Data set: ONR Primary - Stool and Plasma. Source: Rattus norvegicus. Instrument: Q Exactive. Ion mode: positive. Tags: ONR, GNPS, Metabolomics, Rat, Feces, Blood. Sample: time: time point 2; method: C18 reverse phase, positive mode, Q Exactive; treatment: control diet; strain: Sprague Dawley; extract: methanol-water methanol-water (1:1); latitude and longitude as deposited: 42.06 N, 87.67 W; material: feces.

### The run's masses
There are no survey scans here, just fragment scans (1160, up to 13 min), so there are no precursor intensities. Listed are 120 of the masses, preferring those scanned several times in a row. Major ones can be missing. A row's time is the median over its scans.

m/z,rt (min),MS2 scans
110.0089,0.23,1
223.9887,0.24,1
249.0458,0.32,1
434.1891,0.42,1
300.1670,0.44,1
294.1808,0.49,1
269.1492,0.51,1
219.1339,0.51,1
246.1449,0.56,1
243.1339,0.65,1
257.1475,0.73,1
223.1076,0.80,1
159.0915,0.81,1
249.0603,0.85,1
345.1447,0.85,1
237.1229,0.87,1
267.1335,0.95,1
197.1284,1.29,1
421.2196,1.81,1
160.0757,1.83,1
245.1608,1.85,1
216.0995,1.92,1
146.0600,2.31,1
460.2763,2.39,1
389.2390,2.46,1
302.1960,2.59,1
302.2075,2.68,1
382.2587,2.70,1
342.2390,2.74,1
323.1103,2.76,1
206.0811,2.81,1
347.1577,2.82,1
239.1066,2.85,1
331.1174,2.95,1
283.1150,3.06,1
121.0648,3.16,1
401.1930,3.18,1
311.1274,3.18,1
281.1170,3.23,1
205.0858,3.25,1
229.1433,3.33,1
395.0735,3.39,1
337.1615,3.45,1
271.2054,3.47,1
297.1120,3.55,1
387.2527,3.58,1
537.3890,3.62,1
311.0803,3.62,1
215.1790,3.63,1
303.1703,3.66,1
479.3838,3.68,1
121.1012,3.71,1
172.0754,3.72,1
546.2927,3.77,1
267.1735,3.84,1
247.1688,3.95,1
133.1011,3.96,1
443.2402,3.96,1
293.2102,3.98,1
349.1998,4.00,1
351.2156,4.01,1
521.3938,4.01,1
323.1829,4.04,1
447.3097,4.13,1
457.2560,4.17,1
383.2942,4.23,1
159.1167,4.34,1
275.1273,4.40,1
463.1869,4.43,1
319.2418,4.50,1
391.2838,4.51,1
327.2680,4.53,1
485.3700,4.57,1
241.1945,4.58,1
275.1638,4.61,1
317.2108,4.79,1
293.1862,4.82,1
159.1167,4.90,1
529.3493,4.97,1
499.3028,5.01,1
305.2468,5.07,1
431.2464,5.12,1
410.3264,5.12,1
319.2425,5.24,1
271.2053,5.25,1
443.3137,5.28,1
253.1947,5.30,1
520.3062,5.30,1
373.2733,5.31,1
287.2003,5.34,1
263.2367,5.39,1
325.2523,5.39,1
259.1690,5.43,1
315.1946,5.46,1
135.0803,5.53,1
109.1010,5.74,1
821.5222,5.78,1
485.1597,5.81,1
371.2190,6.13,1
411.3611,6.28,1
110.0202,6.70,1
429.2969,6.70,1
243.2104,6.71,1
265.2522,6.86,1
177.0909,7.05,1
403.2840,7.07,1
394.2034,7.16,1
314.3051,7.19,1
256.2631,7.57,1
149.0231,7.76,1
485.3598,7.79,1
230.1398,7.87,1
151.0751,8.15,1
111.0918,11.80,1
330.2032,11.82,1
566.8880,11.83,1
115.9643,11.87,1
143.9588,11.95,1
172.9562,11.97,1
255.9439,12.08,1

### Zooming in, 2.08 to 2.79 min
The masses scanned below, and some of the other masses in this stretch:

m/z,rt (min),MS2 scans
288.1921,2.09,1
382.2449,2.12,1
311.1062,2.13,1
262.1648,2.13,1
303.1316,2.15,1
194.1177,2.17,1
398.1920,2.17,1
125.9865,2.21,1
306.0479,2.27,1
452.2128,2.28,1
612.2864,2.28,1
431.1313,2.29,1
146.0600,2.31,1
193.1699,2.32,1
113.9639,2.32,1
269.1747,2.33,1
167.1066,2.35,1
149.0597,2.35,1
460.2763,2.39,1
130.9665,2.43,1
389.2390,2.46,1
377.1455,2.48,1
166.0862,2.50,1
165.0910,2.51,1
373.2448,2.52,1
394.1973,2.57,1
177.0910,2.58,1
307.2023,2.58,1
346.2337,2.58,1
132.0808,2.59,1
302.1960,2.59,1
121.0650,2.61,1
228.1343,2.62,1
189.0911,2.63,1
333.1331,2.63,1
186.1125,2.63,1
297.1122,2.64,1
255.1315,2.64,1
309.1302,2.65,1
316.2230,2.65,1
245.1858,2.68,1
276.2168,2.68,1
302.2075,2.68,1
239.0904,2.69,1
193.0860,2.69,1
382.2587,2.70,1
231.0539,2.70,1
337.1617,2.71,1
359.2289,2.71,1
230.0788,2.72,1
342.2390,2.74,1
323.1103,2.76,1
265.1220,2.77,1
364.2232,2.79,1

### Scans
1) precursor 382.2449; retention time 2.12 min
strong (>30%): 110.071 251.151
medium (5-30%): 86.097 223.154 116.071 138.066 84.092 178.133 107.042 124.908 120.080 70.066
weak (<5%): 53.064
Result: C18H32N5O4+; most likely C18H31N5O4 as [M+H]+. No structure assigned. Class: Polypeptides.
Ranked candidates for C18H31N5O4 [M+H]+: CC(C)CC(NC(=O)C(CC(C)C)NC(=O)C(N)Cc1cnc[nH]1)C(=O)O, p=16% | CCC(C)C(NC(=O)C(CC(C)C)NC(=O)C(N)Cc1cnc[nH]1)C(=O)O, p=8% | CCC(C)C(NC(=O)C(NC(=O)C(N)Cc1cnc[nH]1)C(C)CC)C(=O)O, p=8% | CCC(C)C(NC(=O)C(N)Cc1cnc[nH]1)C(=O)NC(CC(C)C)C(=O)O, p=6% | not listed, p=62%
Fragment ions: 70.066: C4H8N+ | 86.097: C5H12N+ | 110.071: C5H8N3+ | 116.071: C5H10NO2+ | 120.080: C8H10N+ | 138.066: C6H8N3O+ | 251.151: C12H19N4O2+

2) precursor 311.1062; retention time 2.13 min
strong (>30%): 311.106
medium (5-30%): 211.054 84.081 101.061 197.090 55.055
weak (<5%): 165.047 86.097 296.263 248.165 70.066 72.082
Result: Small ions: 86.097 C5H12N+, 84.081 C5H10N+. Often a marker: 86.097 (leucine or isoleucine immonium), 84.081 (lysine or pipecolate immonium); isomers are possible. No confident formula. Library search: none.

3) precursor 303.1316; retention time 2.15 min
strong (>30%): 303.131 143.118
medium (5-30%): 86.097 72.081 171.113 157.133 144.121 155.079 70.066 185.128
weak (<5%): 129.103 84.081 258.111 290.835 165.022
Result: Losses from the precursor: CH3NO to 258.111. Small ions: 171.113 C8H15N2O2+, 129.103 C6H13N2O+, 86.097 C5H12N+, 84.081 C5H10N+, 72.081 C4H10N+, 70.066 C4H8N+. Often a marker: 86.097 (leucine or isoleucine immonium), 70.066 (proline immonium); isomers are possible. No confident formula. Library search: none.

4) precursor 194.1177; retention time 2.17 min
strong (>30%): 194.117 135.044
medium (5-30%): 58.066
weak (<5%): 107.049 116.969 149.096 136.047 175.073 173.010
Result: Tentatively (4-carboxyphenyl)methyl-trimethylazanium, C[N+](C)(C)Cc1ccc(C(=O)O)cc1 (C11H16NO2, [M]+).
Ranked candidates for C11H16NO2 [M]+: (4-carboxyphenyl)methyl-trimethylazanium, C[N+](C)(C)Cc1ccc(C(=O)O)cc1, p=57% | (3-carboxyphenyl)methyl-trimethylazanium, C[N+](C)(C)Cc1cccc(C(=O)O)c1, p=6% | not listed, p=37%
Fragment ions: 58.066: C3H8N+ | 107.049: C7H7O+ (C4H9NO lost) | 135.044: C8H7O2+ (C3H9N lost) | 149.096: C10H13O+ (CH3NO lost) | 194.117: C11H16NO2+ precursor

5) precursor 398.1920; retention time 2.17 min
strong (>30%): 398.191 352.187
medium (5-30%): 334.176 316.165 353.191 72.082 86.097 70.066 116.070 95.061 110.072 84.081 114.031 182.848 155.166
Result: Tentative composition C18H28N3O7+.
Fragment ions: 70.066: C4H8N+ | 72.082: C4H10N+ | 84.081: C5H10N+ | 86.097: C5H12N+ | 95.061: C5H7N2+ | 110.072: C5H8N3+ | 114.031: C3H4N3O2+ | 116.070: C5H10NO2+ | 316.165: C17H22N3O3+ | 334.176: C17H24N3O4+ (CH2O2 + H2O lost) | 352.187: C17H26N3O5+ (CH2O2 lost) | 398.191: C18H28N3O7+ precursor

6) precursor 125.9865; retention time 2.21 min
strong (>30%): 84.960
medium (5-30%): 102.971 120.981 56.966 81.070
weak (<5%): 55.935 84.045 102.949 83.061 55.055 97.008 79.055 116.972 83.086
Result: Probably not a sample metabolite as such: calcium adduct ion, CaC3H4NO2+.

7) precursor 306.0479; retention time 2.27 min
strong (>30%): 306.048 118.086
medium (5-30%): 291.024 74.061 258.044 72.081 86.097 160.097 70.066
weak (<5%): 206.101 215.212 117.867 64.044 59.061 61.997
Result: Small ions: 118.086 C5H12NO2+, 86.097 C5H12N+, 74.061 C3H8NO+, 72.081 C4H10N+, 70.066 C4H8N+. Often a marker: 86.097 (leucine or isoleucine immonium), 70.066 (proline immonium); isomers are possible. No confident formula. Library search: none.

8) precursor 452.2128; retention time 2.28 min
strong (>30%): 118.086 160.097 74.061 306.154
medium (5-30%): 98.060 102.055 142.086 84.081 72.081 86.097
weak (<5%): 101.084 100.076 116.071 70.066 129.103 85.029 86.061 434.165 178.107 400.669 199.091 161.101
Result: Losses from the precursor: C6H10O4 to 306.154. Ranked ion formulas (unconfirmed): C19H34NO11+ 0.85. If C19H34NO11+: fragment formulas: 306.154 C13H24NO7+, 160.097 C7H14NO3+. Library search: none.

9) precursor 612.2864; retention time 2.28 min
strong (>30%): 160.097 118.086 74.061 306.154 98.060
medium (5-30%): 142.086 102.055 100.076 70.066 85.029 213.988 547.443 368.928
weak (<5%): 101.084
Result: Small ions: 160.097 C7H14NO3+, 142.086 C7H12NO2+, 118.086 C5H12NO2+, 102.055 C4H8NO2+, 100.076 C5H10NO+, 98.060 C5H8NO+, 74.061 C3H8NO+, 70.066 C4H8N+. Ranked ion formulas (unconfirmed): C27H50NO10S2+ 0.10. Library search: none.

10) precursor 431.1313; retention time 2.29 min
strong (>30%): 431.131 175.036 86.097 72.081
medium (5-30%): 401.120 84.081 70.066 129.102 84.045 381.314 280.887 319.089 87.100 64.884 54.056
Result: Losses from the precursor: CH2O to 401.120. Small ions: 129.102 C6H13N2O+, 86.097 C5H12N+, 84.081 C5H10N+, 84.045 C4H6NO+, 72.081 C4H10N+, 70.066 C4H8N+. Often a marker: 86.097 (leucine or isoleucine immonium), 84.081 (lysine or pipecolate immonium), 70.066 (proline immonium); isomers are possible. No confident formula. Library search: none.

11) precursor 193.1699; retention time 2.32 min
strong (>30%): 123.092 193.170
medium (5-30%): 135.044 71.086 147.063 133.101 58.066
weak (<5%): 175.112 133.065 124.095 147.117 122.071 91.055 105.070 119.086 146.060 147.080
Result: Tentative composition C12H21N2+.
Fragment ions: 58.066: C3H8N+ | 71.086: C5H11+ | 123.092: C7H11N2+ (C5H10 lost) | 133.101: C10H13+ (C2H8N2 lost) | 193.170: C12H21N2+ precursor

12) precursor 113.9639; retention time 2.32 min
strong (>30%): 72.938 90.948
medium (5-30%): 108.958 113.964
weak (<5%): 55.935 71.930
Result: Probably not a sample metabolite as such: iron adduct ion, FeC2H4NO+.

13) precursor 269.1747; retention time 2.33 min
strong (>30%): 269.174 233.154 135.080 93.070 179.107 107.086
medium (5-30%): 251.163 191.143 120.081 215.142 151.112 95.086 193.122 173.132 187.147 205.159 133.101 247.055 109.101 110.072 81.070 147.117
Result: Losses from the precursor: 2 H2O to 233.154, CH2O2 + H2O to 205.159. Small ions: 151.112 C10H15O+, 147.117 C11H15+, 135.080 C9H11O+, 133.101 C10H13+, 120.081 C8H10N+, 110.072 C5H8N3+, 109.101 C8H13+, 107.086 C8H11+, 95.086 C7H11+, 93.070 C7H9+, 81.070 C6H9+. Often a marker: 120.081 (phenylalanine immonium), 110.072 (histidine immonium); isomers are possible. No confident formula. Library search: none.

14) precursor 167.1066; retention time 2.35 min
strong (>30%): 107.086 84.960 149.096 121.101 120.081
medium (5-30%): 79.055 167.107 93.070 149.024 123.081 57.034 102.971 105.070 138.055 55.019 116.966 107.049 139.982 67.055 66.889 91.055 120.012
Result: Losses from the precursor: H2O to 149.096, CH2O2 to 121.101, C2H4O2 to 107.086. Small ions: 149.096 C10H13O+, 123.081 C8H11O+, 121.101 C9H13+, 120.081 C8H10N+, 107.086 C8H11+, 107.049 C7H7O+, 105.070 C8H9+, 93.070 C7H9+, 91.055 C7H7+, 79.055 C6H7+, 67.055 C5H7+. Often a marker: 120.081 (phenylalanine immonium); isomers are possible. No confident formula. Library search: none.

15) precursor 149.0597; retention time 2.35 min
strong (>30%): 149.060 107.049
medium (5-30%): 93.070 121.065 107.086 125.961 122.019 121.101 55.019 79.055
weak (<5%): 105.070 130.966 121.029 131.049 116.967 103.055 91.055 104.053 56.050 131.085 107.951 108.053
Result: C9H9O2+; most likely C9H8O2 as [M+H]+. No structure assigned.
Ranked candidates: 1H-indene-2,5-diol, OC1=Cc2cc(O)ccc2C1 as [M+H]+, p=15% | 3-(2-hydroxyphenyl)propanoate, O=C(O)CCc1ccccc1O as [M+H-H2O]+, p=4% | not listed, p=81%
Fragment ions: 55.019: C3H3O+ (C6H6O lost) | 79.055: C6H7+ (C3H2O2 lost) | 91.055: C7H7+ (C2H2O2 lost) | 93.070: C7H9+ (C2O2 lost) | 103.055: C8H7+ (CH2O2 lost) | 105.070: C8H9+ (CO2 lost) | 107.049: C7H7O+ (C2H2O lost) | 121.029: C7H5O2+ (C2H4 lost) | 121.065: C8H9O+ (CO lost) | 131.049: C9H7O+ (H2O lost) | 149.060: C9H9O2+ precursor

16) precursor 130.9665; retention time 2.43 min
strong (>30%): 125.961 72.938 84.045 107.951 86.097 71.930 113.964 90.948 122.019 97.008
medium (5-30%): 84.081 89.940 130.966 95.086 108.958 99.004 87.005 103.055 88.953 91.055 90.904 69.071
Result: Probably not a sample metabolite as such: iron adduct ion, FeC2H5NO2+.

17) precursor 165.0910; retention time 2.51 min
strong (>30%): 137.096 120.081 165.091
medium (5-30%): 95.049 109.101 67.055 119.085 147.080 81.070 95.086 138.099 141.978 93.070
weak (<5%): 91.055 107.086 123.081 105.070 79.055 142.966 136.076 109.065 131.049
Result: Losses from the precursor: CO to 137.096, CH2O2 to 119.085. Small ions: 137.096 C9H13O+, 120.081 C8H10N+, 119.085 C9H11+, 109.101 C8H13+, 95.086 C7H11+, 95.049 C6H7O+, 93.070 C7H9+, 81.070 C6H9+, 67.055 C5H7+. Often a marker: 120.081 (phenylalanine immonium); isomers are possible. No confident formula. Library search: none.

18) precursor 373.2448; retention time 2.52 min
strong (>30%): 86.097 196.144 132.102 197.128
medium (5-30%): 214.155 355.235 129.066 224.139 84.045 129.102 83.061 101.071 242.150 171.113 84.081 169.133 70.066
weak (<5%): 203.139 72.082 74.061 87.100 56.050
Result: C17H33N4O5+; most likely C17H32N4O5 as [M+H]+. No structure assigned.
Ranked candidates for C17H32N4O5 [M+H]+: Gln-Ile-Leu, CCC(C)C(NC(=O)C(N)CCC(N)=O)C(=O)NC(CC(C)C)C(=O)O, p=8% | Gln-Leu-Ile, CCC(C)C(NC(=O)C(CC(C)C)NC(=O)C(N)CCC(N)=O)C(=O)O, p=5% | Gln-Leu-Leu, CC(C)CC(NC(=O)C(CC(C)C)NC(=O)C(N)CCC(N)=O)C(=O)O, p=5% | not listed, p=82%
Fragment ions: 70.066: C4H8N+ | 83.061: C4H7N2+ | 84.045: C4H6NO+ | 84.081: C5H10N+ | 86.097: C5H12N+ | 101.071: C4H9N2O+ | 129.066: C5H9N2O2+ | 129.102: C6H13N2O+ | 132.102: C6H14NO2+ | 169.133: C9H17N2O+ | 171.113: C8H15N2O2+ | 196.144: C10H18N3O+ | 197.128: C10H17N2O2+ | 203.139: C9H19N2O3+ | 214.155: C10H20N3O2+ | 224.139: C11H18N3O2+ | 242.150: C11H20N3O3+ | 355.235: C17H31N4O4+ (H2O lost)

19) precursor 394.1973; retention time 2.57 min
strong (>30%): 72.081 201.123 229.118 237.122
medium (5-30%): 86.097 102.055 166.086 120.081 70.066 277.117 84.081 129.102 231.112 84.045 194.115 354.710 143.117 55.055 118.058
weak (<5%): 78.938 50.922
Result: C19H28N3O6+; most likely C19H27N3O6 as [M+H]+. No structure assigned.
Ranked candidates for C19H27N3O6 [M+H]+: Val-Glu-Phe, CC(C)C(N)C(=O)NC(CCC(=O)O)C(=O)NC(Cc1ccccc1)C(=O)O, p=18% | Glu-Val-Phe, CC(C)C(NC(=O)C(N)CCC(=O)O)C(=O)NC(Cc1ccccc1)C(=O)O, p=5% | not listed, p=77%
Fragment ions: 55.055: C4H7+ | 70.066: C4H8N+ | 72.081: C4H10N+ | 84.045: C4H6NO+ | 84.081: C5H10N+ | 86.097: C5H12N+ | 102.055: C4H8NO2+ | 120.081: C8H10N+ | 129.102: C6H13N2O+ | 143.117: C7H15N2O+ | 166.086: C9H12NO2+ | 194.115: C6H16N3O4+ | 201.123: C9H17N2O3+ | 229.118: C10H17N2O4+ | 231.112: C13H15N2O2+ | 277.117: C14H17N2O4+

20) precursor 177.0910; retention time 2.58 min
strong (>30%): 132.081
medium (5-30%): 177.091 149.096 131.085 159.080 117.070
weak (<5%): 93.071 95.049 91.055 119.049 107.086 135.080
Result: The ion is C11H13O2+. Some main peaks are unassigned, so the spectrum may be mixed.

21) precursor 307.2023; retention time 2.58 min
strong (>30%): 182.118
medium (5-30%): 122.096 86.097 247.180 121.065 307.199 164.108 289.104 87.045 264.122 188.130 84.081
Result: Tentative composition C17H27N2O3+.
Fragment ions: 84.081: C5H10N+ | 86.097: C5H12N+ | 87.045: C4H7O2+ | 121.065: C8H9O+ | 122.096: C8H12N+ | 164.108: C10H14NO+ | 182.118: C10H16NO2+ | 247.180: C15H23N2O+ (C2H4O2 lost) | 307.199: C17H27N2O3+ precursor

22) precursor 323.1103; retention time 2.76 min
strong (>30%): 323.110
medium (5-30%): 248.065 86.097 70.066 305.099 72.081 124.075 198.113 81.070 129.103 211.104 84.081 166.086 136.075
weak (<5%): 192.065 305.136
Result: Small ions: 136.075 C8H10NO+, 129.103 C6H13N2O+, 124.075 C7H10NO+, 86.097 C5H12N+, 84.081 C5H10N+, 81.070 C6H9+, 72.081 C4H10N+, 70.066 C4H8N+. Often a marker: 136.075 (tyrosine immonium), 86.097 (leucine or isoleucine immonium), 84.081 (lysine or pipecolate immonium); isomers are possible. Ranked ion formulas (unconfirmed): C12H15N6O5+ 0.15. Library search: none.

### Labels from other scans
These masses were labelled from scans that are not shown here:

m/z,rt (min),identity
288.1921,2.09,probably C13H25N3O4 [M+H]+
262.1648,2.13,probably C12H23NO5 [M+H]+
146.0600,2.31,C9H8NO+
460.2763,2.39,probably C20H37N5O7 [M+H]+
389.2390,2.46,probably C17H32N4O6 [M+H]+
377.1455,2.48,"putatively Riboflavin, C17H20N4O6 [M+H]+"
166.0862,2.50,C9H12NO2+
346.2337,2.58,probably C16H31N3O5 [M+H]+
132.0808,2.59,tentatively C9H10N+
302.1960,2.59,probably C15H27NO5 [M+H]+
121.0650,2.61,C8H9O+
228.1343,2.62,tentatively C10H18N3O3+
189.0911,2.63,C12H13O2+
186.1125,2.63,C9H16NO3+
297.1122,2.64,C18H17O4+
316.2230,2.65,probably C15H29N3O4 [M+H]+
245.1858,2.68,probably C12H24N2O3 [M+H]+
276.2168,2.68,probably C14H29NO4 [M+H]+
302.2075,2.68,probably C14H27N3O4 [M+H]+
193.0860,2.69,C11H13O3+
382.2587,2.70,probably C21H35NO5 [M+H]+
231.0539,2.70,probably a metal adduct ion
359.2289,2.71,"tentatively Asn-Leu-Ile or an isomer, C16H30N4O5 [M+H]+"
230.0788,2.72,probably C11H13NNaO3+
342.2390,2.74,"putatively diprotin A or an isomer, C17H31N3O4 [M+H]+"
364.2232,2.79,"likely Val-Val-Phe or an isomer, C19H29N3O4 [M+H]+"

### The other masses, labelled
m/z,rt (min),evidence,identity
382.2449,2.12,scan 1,probably C18H31N5O4 [M+H]+
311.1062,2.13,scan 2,unassigned
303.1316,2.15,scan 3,unassigned
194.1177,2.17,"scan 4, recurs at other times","tentatively (4-carboxyphenyl)methyl-trimethylazanium, C11H16NO2 [M]+, usually a lab contaminant (perhaps background, or a peak's tail)"
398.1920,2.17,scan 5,tentatively C18H28N3O7+
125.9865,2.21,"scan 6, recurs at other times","probably a calcium adduct ion (perhaps background, or a peak's tail)"
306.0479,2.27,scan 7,unassigned
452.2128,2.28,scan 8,unassigned
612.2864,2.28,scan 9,unassigned
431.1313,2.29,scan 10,unassigned
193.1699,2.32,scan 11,tentatively C12H21N2+
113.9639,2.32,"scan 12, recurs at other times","probably an iron adduct ion (perhaps background, or a peak's tail)"
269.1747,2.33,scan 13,unassigned
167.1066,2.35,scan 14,unassigned
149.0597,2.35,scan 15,probably C9H8O2 [M+H]+
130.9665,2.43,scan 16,probably an iron adduct ion
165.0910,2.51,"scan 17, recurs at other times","unassigned (perhaps background, or a peak's tail)"
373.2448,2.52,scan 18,probably C17H32N4O5 [M+H]+
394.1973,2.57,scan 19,probably C19H27N3O6 [M+H]+
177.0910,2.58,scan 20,probably C11H13O2+ (the spectrum may be mixed)
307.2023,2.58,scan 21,tentatively C17H27N2O3+
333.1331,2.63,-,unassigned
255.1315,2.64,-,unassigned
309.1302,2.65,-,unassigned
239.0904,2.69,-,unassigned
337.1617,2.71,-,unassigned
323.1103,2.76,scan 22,unassigned
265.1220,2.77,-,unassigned